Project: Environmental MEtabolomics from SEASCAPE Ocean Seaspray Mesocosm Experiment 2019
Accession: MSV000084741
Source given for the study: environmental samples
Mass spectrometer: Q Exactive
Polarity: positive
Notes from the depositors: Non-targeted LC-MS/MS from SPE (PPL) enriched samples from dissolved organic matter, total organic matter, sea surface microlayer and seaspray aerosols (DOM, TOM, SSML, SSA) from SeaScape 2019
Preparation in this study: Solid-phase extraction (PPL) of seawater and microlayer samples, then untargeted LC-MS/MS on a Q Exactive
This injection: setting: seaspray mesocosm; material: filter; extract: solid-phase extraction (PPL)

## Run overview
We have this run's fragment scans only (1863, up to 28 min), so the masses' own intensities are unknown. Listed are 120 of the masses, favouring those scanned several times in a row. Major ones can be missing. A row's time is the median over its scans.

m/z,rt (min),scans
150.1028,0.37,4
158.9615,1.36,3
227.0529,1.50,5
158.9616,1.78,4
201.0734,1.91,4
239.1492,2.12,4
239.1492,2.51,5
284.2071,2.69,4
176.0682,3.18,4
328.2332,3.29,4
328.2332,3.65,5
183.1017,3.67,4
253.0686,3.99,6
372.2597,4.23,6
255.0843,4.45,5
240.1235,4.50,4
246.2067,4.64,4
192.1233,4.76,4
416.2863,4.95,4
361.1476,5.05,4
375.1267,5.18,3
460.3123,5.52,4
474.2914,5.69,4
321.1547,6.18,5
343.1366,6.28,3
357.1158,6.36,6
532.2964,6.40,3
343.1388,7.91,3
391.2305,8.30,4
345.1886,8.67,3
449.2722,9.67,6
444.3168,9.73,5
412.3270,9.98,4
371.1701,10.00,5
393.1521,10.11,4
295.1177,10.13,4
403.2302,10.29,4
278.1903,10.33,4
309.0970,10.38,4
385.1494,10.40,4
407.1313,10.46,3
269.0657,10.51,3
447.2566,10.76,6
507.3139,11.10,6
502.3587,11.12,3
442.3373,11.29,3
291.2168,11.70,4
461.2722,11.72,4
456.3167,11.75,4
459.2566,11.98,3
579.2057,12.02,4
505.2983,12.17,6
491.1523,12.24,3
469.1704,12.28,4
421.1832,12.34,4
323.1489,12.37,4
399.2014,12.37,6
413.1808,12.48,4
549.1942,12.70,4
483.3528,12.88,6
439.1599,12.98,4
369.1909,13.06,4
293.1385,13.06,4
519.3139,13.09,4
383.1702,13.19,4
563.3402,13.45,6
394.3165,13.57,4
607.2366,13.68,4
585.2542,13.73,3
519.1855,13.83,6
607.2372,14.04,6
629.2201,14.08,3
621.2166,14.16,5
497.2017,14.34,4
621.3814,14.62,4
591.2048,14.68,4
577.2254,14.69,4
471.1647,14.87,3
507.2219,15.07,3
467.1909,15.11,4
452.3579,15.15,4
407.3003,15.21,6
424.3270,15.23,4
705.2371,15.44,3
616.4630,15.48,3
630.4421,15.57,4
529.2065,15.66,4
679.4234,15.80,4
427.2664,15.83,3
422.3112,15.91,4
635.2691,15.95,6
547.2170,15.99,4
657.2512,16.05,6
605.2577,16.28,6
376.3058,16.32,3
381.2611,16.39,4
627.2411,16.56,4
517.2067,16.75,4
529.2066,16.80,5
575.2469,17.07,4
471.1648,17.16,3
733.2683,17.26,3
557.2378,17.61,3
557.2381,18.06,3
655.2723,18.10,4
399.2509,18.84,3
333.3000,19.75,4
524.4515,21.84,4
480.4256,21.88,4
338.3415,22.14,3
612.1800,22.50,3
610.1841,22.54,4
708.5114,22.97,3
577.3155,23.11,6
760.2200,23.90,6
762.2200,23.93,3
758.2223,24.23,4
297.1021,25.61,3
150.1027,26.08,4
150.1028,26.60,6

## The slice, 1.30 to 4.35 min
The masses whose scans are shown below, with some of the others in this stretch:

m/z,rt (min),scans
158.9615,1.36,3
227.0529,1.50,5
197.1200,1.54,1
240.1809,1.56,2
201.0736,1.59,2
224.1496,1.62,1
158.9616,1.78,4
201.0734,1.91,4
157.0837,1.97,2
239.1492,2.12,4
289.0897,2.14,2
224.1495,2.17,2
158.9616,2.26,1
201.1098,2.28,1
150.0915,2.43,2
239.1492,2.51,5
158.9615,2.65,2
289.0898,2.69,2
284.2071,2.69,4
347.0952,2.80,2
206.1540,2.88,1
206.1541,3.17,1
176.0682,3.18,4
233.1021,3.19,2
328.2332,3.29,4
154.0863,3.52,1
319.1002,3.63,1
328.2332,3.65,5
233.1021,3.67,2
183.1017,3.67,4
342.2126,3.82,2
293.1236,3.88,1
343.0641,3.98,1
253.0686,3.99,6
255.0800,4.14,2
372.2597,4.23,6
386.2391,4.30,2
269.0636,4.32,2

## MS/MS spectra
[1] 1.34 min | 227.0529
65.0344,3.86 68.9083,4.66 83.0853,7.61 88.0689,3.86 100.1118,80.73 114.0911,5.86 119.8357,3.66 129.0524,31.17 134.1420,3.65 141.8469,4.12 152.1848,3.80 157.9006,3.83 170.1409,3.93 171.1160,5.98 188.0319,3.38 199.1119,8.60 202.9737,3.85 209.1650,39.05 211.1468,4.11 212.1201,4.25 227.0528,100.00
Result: Ion C8H12NaO6+, likely [M+Na]+ of C8H12O6; structure open.

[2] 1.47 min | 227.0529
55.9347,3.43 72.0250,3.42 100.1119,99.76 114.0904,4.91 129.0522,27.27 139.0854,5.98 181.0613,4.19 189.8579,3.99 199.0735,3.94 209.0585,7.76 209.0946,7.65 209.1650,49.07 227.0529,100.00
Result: Ion C8H12NaO6+, likely [M+Na]+ of C8H12O6; structure open.

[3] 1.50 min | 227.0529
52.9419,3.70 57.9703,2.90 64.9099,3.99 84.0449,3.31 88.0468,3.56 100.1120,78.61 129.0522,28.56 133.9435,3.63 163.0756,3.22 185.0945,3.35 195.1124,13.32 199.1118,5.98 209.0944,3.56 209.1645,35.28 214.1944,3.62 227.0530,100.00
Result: Ion C8H12NaO6+, likely [M+Na]+ of C8H12O6; structure open.

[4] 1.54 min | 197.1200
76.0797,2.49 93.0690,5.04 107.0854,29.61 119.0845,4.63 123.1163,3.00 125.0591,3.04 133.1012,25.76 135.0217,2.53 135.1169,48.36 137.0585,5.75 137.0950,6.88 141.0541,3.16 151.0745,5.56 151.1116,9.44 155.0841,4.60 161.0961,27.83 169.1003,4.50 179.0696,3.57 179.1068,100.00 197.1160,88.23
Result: Ion C11H17O3+, likely [M+H]+ of C11H16O3; structure open. Confidence 0.84.
Annotated peaks:
m/z 93.0690 C7H9+
m/z 107.0854 C8H11+ (C3H6O3 lost)
m/z 133.1012 C10H13+ (CH2O2 + H2O lost)
m/z 135.1169 C10H15+ (CH2O3 lost)
m/z 151.0745 C9H11O2+ (C2H6O lost)
m/z 151.1116 C10H15O+ (CH2O2 lost)
m/z 161.0961 C11H13O+ (2 H2O lost)
m/z 179.1068 C11H15O2+ (H2O lost)
m/z 197.1160 C11H17O3+ precursor
Possible structures for C11H16O3 [M+H]+ (probability):
Loliolide, CC1(C)CC(O)CC2(C)OC(=O)C=C12, p=29%
something else, p=71%

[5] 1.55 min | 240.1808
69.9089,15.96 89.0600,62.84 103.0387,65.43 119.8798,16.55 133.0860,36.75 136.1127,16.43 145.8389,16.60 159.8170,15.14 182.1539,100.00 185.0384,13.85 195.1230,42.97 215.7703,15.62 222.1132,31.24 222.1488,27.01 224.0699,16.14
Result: Best ion formula, uncertain: C10H26NO5+.

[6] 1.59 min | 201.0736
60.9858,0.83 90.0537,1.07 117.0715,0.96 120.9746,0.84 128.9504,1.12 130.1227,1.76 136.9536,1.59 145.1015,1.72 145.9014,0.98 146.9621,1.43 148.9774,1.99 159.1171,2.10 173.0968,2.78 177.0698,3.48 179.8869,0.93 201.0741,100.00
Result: No annotation.

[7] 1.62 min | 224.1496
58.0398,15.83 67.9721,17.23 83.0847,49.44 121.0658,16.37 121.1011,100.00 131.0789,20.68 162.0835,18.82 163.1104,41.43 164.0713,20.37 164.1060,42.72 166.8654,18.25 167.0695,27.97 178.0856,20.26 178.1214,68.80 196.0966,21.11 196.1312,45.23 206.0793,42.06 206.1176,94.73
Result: Best ion formula, uncertain: C9H22NO5+. This ion alone may not settle the call.

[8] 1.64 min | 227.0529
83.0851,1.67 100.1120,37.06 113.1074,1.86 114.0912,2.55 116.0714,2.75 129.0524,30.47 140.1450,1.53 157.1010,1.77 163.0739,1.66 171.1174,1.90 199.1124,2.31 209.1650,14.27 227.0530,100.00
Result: Ion C8H12NaO6+, likely [M+Na]+ of C8H12O6; structure open.

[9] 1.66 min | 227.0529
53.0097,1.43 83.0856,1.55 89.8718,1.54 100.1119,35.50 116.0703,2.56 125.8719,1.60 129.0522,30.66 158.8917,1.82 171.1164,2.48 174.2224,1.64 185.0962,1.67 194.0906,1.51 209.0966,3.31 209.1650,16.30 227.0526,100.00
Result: Ion C8H12NaO6+, likely [M+Na]+ of C8H12O6; structure open.

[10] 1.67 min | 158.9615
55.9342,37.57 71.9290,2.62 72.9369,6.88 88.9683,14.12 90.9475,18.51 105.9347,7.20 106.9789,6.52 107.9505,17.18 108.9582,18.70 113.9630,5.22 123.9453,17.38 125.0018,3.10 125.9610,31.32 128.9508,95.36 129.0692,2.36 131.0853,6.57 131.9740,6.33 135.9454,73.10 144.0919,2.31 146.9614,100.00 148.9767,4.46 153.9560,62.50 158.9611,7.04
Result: Likely salt cluster ion. Confidence 0.80.

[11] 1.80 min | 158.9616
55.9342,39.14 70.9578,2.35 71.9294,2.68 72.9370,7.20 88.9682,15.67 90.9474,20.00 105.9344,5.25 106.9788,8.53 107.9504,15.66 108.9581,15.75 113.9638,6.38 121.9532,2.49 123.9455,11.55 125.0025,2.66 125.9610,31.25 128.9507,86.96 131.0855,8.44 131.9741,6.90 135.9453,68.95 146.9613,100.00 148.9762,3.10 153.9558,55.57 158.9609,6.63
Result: Likely salt cluster ion. Confidence 0.80.

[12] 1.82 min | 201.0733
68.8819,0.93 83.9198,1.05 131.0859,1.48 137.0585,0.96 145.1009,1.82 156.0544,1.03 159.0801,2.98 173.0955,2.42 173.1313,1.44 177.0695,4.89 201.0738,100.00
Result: Not annotated.

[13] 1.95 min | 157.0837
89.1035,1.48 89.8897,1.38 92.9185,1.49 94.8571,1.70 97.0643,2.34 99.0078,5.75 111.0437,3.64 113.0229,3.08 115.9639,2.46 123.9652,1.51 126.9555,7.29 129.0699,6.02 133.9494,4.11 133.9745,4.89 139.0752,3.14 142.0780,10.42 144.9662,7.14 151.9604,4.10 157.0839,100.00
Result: Low-mass fragments fit 113.0229 C5H5O3+, 111.0437 C6H7O2+, 97.0643 C6H9O+.

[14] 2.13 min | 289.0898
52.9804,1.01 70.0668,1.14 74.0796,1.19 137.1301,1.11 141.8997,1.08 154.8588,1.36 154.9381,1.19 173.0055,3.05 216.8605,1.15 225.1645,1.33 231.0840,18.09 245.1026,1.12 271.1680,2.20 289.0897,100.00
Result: Best ion formula, uncertain: C10H18NaO8+. Confidence 0.53.
Annotated peaks:
m/z 173.0055 C4H6NaO6+
m/z 231.0840 C8H16NaO6+ (C2H2O2 lost)
m/z 289.0897 C10H18NaO8+ precursor

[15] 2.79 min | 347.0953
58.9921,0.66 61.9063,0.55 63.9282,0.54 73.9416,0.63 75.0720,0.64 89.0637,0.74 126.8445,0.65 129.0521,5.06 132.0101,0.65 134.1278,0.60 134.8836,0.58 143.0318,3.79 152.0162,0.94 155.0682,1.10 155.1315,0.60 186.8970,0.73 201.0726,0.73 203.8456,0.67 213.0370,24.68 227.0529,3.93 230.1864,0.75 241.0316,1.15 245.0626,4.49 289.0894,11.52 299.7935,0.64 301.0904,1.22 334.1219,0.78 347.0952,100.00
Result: Ion C12H20NaO10+, likely [M+Na]+ of C12H20O10; structure open. Confidence 0.96.
Annotated peaks:
m/z 129.0521 C4H10NaO3+
m/z 143.0318 C4H8NaO4+
m/z 155.0682 C6H12NaO3+
m/z 213.0370 C7H10NaO6+
m/z 227.0529 C8H12NaO6+
m/z 241.0316 C8H10NaO7+
m/z 245.0626 C8H14NaO7+
m/z 289.0894 C10H18NaO8+ (C2H2O2 lost)
m/z 301.0904 C11H18NaO8+ (CH2O2 lost)
m/z 347.0952 C12H20NaO10+ precursor

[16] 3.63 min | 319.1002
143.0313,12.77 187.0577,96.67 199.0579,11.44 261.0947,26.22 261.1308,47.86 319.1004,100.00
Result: Best ion formula, uncertain: C11H20NaO9+. Confidence 0.66.
Annotated peaks:
m/z 143.0313 C4H8NaO4+
m/z 187.0577 C6H12NaO5+
m/z 199.0579 C7H12NaO5+
m/z 261.0947 C9H18NaO7+ (C2H2O2 lost)
m/z 319.1004 C11H20NaO9+ precursor
Possible structures for C11H20O9 [M+Na]+ (probability):
COC1OC(COC2OC(CO)C(O)C2O)C(O)C1O, p=11%
COC1OC(CO)C(OC2OC(CO)C(O)C2O)C1O, p=4%
something else, p=85%

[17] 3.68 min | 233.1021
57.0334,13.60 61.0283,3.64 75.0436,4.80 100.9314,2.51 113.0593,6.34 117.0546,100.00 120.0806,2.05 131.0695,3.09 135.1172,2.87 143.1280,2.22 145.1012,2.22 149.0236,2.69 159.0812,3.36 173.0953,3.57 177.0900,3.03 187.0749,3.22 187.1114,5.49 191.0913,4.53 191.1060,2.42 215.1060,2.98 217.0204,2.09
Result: The ion is C10H17O6+. Confidence 1.00.
Annotated peaks:
m/z 57.0334 C3H5O+
m/z 75.0436 C3H7O2+
m/z 113.0593 C6H9O2+
m/z 117.0546 C5H9O3+
m/z 191.0913 C8H15O5+ (C2H2O lost)

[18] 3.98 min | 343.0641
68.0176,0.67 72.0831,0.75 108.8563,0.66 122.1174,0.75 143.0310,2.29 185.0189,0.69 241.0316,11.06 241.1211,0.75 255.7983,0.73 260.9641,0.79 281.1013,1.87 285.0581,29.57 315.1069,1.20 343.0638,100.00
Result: Tentative formulas, best first: C12H16NaO10+, score 0.29.

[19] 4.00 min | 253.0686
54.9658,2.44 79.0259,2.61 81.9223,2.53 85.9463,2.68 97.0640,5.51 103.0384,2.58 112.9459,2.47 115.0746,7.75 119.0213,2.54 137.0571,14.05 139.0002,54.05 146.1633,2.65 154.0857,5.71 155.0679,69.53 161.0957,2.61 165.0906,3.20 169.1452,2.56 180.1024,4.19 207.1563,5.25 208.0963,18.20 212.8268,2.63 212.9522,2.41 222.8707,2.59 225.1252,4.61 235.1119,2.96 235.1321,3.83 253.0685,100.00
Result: Ion C10H14NaO6+, likely [M+Na]+ of C10H14O6; structure open. Confidence 0.97.
Annotated peaks:
m/z 97.0640 C6H9O+
m/z 115.0746 C6H11O2+
m/z 137.0571 C6H10NaO2+
m/z 139.0002 C4H4NaO4+
m/z 155.0679 C6H12NaO3+ (C4H2O3 lost)
m/z 253.0685 C10H14NaO6+ precursor

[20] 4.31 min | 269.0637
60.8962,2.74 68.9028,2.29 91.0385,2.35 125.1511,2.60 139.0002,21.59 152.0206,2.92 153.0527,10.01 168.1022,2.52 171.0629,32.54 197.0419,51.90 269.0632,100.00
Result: Tentative formulas, best first: C10H14NaO7+, score 0.19.

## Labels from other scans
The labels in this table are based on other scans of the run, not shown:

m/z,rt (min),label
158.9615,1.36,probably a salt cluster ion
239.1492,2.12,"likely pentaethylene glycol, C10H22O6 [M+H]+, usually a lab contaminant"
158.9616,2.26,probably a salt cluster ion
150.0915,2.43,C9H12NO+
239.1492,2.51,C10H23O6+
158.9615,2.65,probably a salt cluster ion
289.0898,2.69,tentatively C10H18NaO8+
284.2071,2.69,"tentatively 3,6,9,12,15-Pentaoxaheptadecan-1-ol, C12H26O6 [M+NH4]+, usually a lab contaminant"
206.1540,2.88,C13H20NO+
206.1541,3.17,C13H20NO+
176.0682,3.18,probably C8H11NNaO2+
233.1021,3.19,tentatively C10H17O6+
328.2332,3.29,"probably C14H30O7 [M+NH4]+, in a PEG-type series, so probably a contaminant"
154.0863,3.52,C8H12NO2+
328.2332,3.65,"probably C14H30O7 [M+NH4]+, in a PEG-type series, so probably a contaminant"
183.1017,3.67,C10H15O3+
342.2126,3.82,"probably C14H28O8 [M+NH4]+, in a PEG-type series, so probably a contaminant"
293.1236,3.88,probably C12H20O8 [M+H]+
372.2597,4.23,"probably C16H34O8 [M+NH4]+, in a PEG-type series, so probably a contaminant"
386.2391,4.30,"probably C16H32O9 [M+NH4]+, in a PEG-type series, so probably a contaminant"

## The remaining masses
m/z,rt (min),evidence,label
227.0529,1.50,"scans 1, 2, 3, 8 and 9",probably C8H12O6 [M+Na]+
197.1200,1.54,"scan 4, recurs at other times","probably C11H16O3 [M+H]+ (perhaps background, or a peak's tail)"
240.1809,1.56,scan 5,tentatively C10H26NO5+
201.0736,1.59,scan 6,no label
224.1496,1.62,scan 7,tentatively C9H22NO5+
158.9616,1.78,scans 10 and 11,probably a salt cluster ion
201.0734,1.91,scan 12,no label
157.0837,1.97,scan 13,no label
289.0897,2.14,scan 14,tentatively C10H18NaO8+
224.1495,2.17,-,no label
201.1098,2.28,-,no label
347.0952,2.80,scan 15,probably C12H20O10 [M+Na]+
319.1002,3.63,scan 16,tentatively C11H20NaO9+
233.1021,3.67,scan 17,C10H17O6+
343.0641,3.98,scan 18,no label
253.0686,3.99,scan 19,probably C10H14O6 [M+Na]+
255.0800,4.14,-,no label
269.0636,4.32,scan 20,no label